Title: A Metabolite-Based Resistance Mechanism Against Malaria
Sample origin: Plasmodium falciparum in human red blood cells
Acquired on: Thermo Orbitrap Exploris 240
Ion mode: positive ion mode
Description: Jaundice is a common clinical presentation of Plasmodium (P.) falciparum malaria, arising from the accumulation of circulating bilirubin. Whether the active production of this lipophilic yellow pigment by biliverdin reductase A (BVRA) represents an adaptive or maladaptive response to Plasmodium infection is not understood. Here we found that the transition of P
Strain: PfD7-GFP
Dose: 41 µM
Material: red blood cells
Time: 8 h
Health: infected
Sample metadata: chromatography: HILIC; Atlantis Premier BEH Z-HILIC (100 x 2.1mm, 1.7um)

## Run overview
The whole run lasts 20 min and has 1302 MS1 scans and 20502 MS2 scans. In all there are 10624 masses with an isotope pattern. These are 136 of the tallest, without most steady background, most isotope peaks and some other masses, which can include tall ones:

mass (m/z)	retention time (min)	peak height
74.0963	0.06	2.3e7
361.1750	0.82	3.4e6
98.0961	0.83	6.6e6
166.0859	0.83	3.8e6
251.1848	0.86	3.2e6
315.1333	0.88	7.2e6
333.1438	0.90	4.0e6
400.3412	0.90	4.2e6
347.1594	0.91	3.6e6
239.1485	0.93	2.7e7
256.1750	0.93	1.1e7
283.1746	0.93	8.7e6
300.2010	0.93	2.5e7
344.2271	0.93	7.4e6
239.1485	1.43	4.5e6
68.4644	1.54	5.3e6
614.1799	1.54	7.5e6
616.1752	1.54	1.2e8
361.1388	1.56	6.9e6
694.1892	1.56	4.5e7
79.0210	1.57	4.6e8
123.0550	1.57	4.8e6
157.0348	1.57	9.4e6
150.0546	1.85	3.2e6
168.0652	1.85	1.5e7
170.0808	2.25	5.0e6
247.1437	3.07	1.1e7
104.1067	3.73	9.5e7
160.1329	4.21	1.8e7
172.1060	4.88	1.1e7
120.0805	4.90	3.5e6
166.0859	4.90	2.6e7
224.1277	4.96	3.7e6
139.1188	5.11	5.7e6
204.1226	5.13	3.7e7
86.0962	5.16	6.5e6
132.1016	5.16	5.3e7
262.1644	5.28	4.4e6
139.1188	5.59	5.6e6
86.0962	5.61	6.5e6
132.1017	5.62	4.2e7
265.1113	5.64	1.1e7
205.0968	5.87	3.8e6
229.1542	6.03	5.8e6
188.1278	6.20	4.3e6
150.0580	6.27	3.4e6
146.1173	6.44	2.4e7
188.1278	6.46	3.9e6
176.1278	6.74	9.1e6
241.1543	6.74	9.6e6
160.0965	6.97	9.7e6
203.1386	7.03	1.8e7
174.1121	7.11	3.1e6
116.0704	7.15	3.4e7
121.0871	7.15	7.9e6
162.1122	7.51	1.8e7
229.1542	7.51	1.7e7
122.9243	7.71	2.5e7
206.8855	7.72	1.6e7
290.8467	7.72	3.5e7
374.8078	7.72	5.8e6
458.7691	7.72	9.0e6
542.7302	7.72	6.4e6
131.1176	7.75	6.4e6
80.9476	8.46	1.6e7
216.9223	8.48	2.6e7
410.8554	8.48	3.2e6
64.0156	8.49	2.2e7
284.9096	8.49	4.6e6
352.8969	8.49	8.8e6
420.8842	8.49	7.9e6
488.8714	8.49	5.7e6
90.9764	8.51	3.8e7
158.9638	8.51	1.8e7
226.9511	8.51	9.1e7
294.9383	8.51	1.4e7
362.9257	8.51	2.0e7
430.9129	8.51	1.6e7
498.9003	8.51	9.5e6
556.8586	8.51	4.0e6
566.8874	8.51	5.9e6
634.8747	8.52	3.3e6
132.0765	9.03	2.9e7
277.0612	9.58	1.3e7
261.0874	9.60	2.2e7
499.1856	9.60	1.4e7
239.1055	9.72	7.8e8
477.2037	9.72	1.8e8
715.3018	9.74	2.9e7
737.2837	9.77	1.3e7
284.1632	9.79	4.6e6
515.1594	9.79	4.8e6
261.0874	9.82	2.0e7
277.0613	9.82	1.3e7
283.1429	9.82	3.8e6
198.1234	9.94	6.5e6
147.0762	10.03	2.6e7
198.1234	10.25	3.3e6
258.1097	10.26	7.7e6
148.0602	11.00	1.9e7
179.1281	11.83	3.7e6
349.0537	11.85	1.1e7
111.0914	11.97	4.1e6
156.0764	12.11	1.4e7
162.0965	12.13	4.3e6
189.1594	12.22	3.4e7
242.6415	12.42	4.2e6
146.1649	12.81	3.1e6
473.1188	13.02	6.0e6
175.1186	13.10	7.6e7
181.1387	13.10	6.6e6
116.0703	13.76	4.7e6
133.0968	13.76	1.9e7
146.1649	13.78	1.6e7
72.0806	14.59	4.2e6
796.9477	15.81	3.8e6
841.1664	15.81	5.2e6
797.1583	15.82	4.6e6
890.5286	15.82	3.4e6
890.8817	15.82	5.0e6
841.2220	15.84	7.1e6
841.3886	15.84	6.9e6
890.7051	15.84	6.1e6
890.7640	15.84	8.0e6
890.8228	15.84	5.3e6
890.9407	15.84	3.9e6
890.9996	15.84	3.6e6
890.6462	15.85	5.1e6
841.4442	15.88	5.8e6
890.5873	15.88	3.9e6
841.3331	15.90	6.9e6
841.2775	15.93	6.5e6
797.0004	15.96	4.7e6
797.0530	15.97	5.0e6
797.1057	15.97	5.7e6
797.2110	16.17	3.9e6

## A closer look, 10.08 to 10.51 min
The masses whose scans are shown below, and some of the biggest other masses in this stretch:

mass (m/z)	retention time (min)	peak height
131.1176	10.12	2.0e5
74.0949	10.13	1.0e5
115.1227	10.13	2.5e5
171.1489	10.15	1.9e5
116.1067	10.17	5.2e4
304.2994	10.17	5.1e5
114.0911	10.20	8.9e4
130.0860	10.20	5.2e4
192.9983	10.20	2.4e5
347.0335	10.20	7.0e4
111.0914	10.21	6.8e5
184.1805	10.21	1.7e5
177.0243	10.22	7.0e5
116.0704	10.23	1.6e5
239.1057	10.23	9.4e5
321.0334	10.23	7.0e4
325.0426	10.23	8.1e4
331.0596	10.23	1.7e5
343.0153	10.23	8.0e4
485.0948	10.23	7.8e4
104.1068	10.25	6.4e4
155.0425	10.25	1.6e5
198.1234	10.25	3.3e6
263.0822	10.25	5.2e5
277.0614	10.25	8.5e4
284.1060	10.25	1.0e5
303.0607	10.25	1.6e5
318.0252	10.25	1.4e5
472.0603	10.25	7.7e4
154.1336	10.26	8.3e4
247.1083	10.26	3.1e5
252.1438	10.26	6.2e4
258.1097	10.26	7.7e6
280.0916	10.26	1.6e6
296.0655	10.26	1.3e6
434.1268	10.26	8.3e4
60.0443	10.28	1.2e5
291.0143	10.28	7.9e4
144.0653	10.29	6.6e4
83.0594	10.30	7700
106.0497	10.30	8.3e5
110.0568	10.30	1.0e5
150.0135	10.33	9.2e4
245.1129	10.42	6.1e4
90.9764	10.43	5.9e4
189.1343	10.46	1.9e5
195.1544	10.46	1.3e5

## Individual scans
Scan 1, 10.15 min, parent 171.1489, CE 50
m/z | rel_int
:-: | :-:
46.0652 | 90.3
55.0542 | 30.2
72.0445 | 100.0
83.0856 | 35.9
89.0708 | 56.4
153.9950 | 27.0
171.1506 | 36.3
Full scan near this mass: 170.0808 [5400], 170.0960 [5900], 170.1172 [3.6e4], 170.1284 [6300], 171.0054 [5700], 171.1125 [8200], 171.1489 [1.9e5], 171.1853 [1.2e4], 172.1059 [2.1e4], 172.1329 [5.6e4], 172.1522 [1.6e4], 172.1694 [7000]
3-Cyclohexyl-1,1-dimethylurea, CN(C)C(=O)NC1CCCCC1; C9H18N2O, [M+H]+. No standard was run. (p = 0.92). Class: Organic carbonic acids and derivatives.
Possible structures for C9H18N2O [M+H]+ (probability): 3-Cyclohexyl-1,1-dimethylurea, CN(C)C(=O)NC1CCCCC1 92% | something else 8%
Peak assignments: 171.1506 C9H19N2O+ (precursor) | 89.0708 C3H9N2O+ (loss of C6H10) | 83.0856 C6H11+ from *C1CCCCC1 | 72.0445 C3H6NO+ (loss of C6H13N) | 55.0542 C4H7+ | 46.0652 C2H8N+

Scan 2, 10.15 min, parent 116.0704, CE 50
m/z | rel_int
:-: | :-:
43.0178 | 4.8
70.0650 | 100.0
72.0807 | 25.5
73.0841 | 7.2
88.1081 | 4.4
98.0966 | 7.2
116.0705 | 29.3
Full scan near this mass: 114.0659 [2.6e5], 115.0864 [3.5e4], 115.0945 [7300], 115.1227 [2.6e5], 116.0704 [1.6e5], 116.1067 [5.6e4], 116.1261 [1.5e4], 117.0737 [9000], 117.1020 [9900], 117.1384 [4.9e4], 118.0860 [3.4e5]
Proline, O=C(O)C1CCCN1; C5H9NO2, [M+H]+. No standard was run. (p = 0.95). Class: Carboxylic acids and derivatives.
Possible structures for C5H9NO2 [M+H]+ (probability): Proline, O=C(O)C1CCCN1 95% | something else 5%
Peak assignments: 116.0705 C5H10NO2+ (precursor) | 72.0807 C4H10N+ (loss of CO2) | 70.0650 C4H8N+ pyrrolinium (proline/pyrrolidine immonium) | 43.0178 C2H3O+ (loss of C3H7NO)

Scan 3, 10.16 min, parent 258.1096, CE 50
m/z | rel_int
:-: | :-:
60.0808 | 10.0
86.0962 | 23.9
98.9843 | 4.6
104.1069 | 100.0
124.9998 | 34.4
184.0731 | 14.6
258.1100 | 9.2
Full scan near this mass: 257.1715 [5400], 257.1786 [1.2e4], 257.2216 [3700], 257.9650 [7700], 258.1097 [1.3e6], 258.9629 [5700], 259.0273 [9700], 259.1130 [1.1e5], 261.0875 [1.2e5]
Putatively Glycero-3-phosphocholine (C8H20NO6P, [M+H]+): C[N+](C)(C)CCOP(=O)([O-])OCC(O)CO. Class: Glycerophospholipids.
Peak assignments: 258.1100 C8H21NO6P+ (precursor) | 184.0731 C5H15NO4P+ (loss of C3H6O2) | 124.9998 C2H6O4P+ | 104.1069 C5H14NO+ | 98.9843 H4O4P+ | 86.0962 C5H12N+ | 60.0808 C3H10N+

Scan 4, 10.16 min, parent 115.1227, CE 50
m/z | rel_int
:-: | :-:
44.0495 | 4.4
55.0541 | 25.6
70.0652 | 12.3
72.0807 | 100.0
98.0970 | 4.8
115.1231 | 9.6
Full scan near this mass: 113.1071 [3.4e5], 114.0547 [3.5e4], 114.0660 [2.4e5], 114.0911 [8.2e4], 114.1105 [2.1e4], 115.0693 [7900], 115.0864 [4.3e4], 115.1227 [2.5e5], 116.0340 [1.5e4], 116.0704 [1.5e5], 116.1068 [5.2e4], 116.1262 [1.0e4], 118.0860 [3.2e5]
Ion C6H15N2+, likely [M+H]+ of C6H14N2; structure open. (p = 0.74).
Possible structures for C6H14N2 [M+H]+ (probability): 2,4,5-trimethylimidazolidine, CC1NC(C)C(C)N1 5% | 2-methyl-1,3-diazepane, CC1NCCCCN1 4% | N'-ethenylbutane-1,4-diamine, C=CNCCCCN 4% | 2-(aziridin-1-yl)-2-methylpropan-1-amine, CC(C)(CN)N1CC1 3% | something else 84%
Peak assignments: 115.1231 C6H15N2+ (precursor) | 98.0970 C6H12N+ (loss of NH3) | 72.0807 C4H10N+ (loss of C2H5N) | 70.0652 C4H8N+ (loss of C2H7N) | 55.0541 C4H7+ (loss of C2H8N2) | 44.0495 C2H6N+ (loss of C4H9N)

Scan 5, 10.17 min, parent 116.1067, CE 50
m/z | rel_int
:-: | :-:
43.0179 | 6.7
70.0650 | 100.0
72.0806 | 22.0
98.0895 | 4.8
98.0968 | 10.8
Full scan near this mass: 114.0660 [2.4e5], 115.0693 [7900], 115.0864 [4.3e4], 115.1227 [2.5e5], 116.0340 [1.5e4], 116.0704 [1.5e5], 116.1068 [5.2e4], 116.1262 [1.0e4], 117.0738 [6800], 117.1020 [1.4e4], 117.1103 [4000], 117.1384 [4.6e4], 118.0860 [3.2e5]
Composition C6H14NO+; not identified further. (p = 1.00).
Peak assignments: 98.0968 C6H12N+ (loss of H2O) | 72.0806 C4H10N+ (loss of C2H4O) | 70.0650 C4H8N+ (loss of C2H6O) | 43.0179 C2H3O+ (loss of C4H11N)

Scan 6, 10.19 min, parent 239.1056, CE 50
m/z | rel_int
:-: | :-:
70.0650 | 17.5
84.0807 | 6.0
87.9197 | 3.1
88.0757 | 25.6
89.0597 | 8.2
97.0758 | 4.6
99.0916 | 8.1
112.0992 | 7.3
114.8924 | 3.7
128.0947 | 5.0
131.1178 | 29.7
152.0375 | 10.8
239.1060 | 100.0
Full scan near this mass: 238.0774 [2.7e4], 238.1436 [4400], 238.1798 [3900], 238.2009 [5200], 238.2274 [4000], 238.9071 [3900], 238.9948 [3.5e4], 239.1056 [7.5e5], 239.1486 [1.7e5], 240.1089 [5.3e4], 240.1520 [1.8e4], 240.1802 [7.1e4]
Formula C8H18N2O4S, ion [M+H]+. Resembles 4-(2-Hydroxyethyl)-1-piperazineethanesulfonic acid (O=S(=O)([O-])CCN1CC[NH+](CCO)CC1) but not peak for peak; possibly an isomer. Compound class: Diazinanes.
Peak assignments: 239.1060 C8H19N2O4S+ (precursor) | 152.0375 C4H10NO3S+ (loss of C4H9NO) | 131.1178 C6H15N2O+ | 99.0916 C5H11N2+ | 97.0758 C5H9N2+ | 88.0757 C4H10NO+ | 84.0807 C5H10N+ | 70.0650 C4H8N+

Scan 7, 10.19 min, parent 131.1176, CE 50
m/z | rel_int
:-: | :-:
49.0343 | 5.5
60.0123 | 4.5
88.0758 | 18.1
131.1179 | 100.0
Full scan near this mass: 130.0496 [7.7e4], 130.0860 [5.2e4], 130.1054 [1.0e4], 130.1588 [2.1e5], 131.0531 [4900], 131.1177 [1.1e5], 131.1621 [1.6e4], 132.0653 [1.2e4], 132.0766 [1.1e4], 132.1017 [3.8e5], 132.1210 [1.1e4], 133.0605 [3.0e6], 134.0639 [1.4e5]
Composition C6H15N2O+; not identified further. May be an in-source fragment. (p = 0.99).
Peak assignments: 131.1179 C6H15N2O+ (precursor) | 88.0758 C4H10NO+ (loss of C2H5N)

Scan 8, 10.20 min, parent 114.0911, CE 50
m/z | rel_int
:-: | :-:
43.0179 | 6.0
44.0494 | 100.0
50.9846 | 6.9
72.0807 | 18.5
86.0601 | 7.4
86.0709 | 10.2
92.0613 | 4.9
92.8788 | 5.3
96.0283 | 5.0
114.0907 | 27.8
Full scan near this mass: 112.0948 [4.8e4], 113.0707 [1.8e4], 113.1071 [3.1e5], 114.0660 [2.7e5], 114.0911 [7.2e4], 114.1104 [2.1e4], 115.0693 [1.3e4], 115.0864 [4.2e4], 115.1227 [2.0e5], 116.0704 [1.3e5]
Composition C6H12NO+; not identified further. (p = 0.97).
Peak assignments: 114.0907 C6H12NO+ (precursor) | 86.0601 C4H8NO+ (loss of C2H4) | 72.0807 C4H10N+ (loss of C2H2O) | 44.0494 C2H6N+ (loss of C4H6O) | 43.0179 C2H3O+ (loss of C4H9N)

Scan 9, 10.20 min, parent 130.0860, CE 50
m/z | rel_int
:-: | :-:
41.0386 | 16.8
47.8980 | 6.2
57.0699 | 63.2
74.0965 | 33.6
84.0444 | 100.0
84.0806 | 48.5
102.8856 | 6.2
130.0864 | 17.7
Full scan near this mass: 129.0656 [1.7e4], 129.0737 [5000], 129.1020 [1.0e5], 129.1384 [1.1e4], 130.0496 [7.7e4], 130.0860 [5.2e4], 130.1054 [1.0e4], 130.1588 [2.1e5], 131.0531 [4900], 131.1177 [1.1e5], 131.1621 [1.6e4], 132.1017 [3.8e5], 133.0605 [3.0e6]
Ion C6H12NO2+, likely [M+H]+ of C6H11NO2; structure open. (p = 0.92).
Possible structures for C6H11NO2 [M+H]+ (probability): Pipecolic acid, O=C(O)C1CCCCN1 20% | cycloleucine, NC1(C(=O)O)CCCC1 4% | 2-imino-3-methylpentanoic acid, CCC(C)C(=N)C(=O)O 4% | N-(2-methylpropyl)-2-oxoacetamide, CC(C)CNC(=O)C=O 3% | something else 69%
Peak assignments: 130.0864 C6H12NO2+ (precursor) | 84.0806 C5H10N+ (loss of CH2O2) | 84.0444 C4H6NO+ (loss of C2H6O) | 74.0965 C4H12N+ (loss of C2O2) | 57.0699 C4H9+ (loss of C2H3NO2) | 41.0386 C3H5+ (loss of C3H7NO2)

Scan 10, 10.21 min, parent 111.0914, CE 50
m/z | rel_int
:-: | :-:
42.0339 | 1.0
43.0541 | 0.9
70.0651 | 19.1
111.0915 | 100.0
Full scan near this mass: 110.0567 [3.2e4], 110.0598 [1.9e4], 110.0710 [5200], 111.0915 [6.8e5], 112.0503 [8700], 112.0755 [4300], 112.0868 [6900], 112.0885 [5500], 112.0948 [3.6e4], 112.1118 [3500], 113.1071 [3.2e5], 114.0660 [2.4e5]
Composition C6H11N2+; not identified further. (p = 0.99).
Peak assignments: 111.0915 C6H11N2+ (precursor) | 70.0651 C4H8N+ (loss of C2H3N) | 43.0541 C3H7+ (loss of C3H4N2) | 42.0339 C2H4N+ (loss of C4H7N)

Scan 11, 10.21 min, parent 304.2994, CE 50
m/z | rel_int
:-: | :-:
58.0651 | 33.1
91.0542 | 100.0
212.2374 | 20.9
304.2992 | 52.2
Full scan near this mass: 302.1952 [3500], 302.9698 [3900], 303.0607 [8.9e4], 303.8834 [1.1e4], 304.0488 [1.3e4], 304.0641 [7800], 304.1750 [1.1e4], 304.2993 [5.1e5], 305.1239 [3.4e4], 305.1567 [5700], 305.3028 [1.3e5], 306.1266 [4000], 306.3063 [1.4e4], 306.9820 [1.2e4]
Benzododecinium, CCCCCCCCCCCC[N+](C)(C)Cc1ccccc1 or a close isomer (C21H38N, [M]+). (p = 0.97). Class: Benzene and substituted derivatives.
Peak assignments: 304.2992 C21H38N+ (precursor) | 212.2374 C14H30N+ (loss of C7H8) | 91.0542 C7H7+ | 58.0651 C3H8N+

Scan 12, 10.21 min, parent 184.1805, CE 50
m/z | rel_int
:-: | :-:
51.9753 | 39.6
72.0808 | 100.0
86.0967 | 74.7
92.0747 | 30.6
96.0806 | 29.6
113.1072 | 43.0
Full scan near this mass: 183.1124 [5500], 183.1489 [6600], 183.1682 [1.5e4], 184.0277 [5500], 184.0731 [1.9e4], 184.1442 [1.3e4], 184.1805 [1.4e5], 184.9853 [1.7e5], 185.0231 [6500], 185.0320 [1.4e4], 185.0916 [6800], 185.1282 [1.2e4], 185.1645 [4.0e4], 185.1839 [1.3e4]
Composition C10H22N3+; not identified further. (p = 1.00).
Peak assignments: 113.1072 C6H13N2+ (loss of C4H9N) | 96.0806 C6H10N+ (loss of C4H12N2) | 86.0967 C5H12N+ (loss of C5H10N2) | 72.0808 C4H10N+

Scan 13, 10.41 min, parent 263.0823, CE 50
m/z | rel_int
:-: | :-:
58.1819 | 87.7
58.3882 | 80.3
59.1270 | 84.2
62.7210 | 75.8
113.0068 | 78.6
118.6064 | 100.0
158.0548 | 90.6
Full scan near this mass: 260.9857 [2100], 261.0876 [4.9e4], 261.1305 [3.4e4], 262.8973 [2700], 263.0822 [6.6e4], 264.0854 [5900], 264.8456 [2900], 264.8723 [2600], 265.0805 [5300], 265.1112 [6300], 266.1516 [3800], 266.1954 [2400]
Composition C8H20KN2O3S+; not identified further. Another ion of the same compound would help confirm this. Some main peaks are unassigned, so the spectrum may be mixed.

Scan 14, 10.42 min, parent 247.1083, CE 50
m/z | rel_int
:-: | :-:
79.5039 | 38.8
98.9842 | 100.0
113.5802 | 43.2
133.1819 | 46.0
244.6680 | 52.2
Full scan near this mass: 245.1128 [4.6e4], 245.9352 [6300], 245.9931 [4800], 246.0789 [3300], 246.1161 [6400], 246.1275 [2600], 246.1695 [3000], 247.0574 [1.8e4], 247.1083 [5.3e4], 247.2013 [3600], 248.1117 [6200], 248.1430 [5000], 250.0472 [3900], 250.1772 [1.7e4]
Composition C8H20N2NaO3S+; not identified further. Another ion of the same compound would help confirm this. Some main peaks are unassigned, so the spectrum may be mixed.

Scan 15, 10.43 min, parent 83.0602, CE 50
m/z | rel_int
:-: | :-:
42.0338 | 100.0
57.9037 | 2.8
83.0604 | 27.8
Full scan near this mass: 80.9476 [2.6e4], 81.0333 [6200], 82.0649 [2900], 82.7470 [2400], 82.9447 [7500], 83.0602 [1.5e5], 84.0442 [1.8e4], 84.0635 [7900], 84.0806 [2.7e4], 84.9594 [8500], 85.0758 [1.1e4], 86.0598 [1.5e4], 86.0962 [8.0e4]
Composition C4H7N2+; not identified further. A better scan would help confirm this. (p = 0.98).
Peak assignments: 83.0604 C4H7N2+ (precursor) | 42.0338 C2H4N+ (loss of C2H3N)

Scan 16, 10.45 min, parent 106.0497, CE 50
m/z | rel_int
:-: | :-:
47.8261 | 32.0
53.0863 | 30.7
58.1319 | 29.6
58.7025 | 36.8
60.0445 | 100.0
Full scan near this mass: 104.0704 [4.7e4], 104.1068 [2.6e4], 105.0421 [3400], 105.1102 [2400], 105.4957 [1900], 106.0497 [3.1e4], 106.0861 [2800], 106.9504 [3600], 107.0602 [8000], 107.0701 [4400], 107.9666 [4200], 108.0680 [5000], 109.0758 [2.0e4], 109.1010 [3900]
Composition C3H8NO3+; not identified further. A better scan would help confirm this. Some main peaks are unassigned, so the spectrum may be mixed.

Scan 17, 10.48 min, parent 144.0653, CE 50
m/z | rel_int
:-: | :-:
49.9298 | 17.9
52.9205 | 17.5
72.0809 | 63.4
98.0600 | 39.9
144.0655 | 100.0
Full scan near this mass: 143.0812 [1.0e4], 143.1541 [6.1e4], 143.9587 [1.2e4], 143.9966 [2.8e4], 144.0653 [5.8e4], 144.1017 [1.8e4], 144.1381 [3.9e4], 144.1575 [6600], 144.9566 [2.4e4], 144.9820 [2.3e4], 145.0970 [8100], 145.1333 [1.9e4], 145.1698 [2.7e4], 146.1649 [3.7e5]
Ion C6H10NO3+, likely [M+H]+ of C6H9NO3; structure open. (p = 0.85) The spectrum may be mixed.
Possible structures for C6H9NO3 [M+H]+ (probability): Trimethadione, CN1C(=O)OC(C)(C)C1=O 38% | something else 62%
Peak assignments: 144.0655 C6H10NO3+ (precursor) | 98.0600 C5H8NO+ (loss of CH2O2) | 72.0809 C4H10N+ (loss of C2O3)

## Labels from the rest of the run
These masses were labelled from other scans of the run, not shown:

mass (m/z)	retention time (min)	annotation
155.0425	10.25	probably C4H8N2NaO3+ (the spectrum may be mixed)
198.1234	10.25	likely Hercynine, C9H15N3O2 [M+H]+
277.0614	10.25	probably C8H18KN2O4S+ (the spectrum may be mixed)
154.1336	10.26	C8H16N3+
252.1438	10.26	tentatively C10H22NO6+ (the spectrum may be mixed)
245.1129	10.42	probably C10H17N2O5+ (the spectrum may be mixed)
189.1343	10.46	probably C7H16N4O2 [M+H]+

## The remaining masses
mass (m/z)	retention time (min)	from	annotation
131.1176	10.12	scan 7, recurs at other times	C6H15N2O+ (perhaps background, or a peak's tail)
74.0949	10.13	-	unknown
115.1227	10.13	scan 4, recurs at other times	probably C6H14N2 [M+H]+ (perhaps background, or a peak's tail)
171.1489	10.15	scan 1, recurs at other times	3-Cyclohexyl-1,1-dimethylurea, C9H18N2O [M+H]+ (perhaps background, or a peak's tail)
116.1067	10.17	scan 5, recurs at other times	C6H14NO+ (perhaps background, or a peak's tail)
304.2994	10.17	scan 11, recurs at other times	Benzododecinium or an isomer, C21H38N [M]+, usually a lab contaminant (perhaps background, or a peak's tail)
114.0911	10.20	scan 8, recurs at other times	C6H12NO+ (perhaps background, or a peak's tail)
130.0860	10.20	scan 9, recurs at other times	probably C6H11NO2 [M+H]+ (perhaps background, or a peak's tail)
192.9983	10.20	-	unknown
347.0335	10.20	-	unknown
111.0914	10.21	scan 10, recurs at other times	C6H11N2+ (perhaps background, or a peak's tail)
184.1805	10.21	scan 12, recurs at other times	C10H22N3+ (perhaps background, or a peak's tail)
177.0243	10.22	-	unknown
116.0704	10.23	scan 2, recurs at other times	Proline, C5H9NO2 [M+H]+ (perhaps background, or a peak's tail)
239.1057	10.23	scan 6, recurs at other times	tentatively 4-(2-Hydroxyethyl)-1-piperazineethanesulfonic acid or an isomer, C8H18N2O4S [M+H]+, usually a lab contaminant (perhaps background, or a peak's tail)
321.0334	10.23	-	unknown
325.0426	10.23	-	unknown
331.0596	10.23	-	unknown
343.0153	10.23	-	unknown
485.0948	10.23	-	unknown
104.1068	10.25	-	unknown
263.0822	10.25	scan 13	probably C8H20KN2O3S+ (the spectrum may be mixed)
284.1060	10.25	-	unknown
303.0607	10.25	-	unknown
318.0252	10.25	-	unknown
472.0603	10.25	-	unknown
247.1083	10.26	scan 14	probably C8H20N2NaO3S+ (the spectrum may be mixed)
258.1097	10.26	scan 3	putatively Glycero-3-phosphocholine, C8H20NO6P [M+H]+
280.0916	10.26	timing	probably [M+Na]+ of the molecule that gives 258.1097 (putatively Glycero-3-phosphocholine)
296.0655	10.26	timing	probably [M+K]+ of the molecule that gives 258.1097 (putatively Glycero-3-phosphocholine)
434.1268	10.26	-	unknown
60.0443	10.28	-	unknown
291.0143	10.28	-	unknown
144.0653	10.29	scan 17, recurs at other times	probably C6H9NO3 [M+H]+ (the spectrum may be mixed) (perhaps background, or a peak's tail)
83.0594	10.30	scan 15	probably C4H7N2+
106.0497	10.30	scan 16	probably C3H8NO3+ (the spectrum may be mixed)
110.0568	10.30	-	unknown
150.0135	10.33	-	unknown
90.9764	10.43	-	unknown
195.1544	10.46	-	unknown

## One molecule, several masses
- At 10.26 min, 3 masses probably come from one molecule, putatively Glycero-3-phosphocholine (C8H20NO6P): 258.1097 [M+H]+, 280.0916 [M+Na]+ and 296.0655 [M+K]+.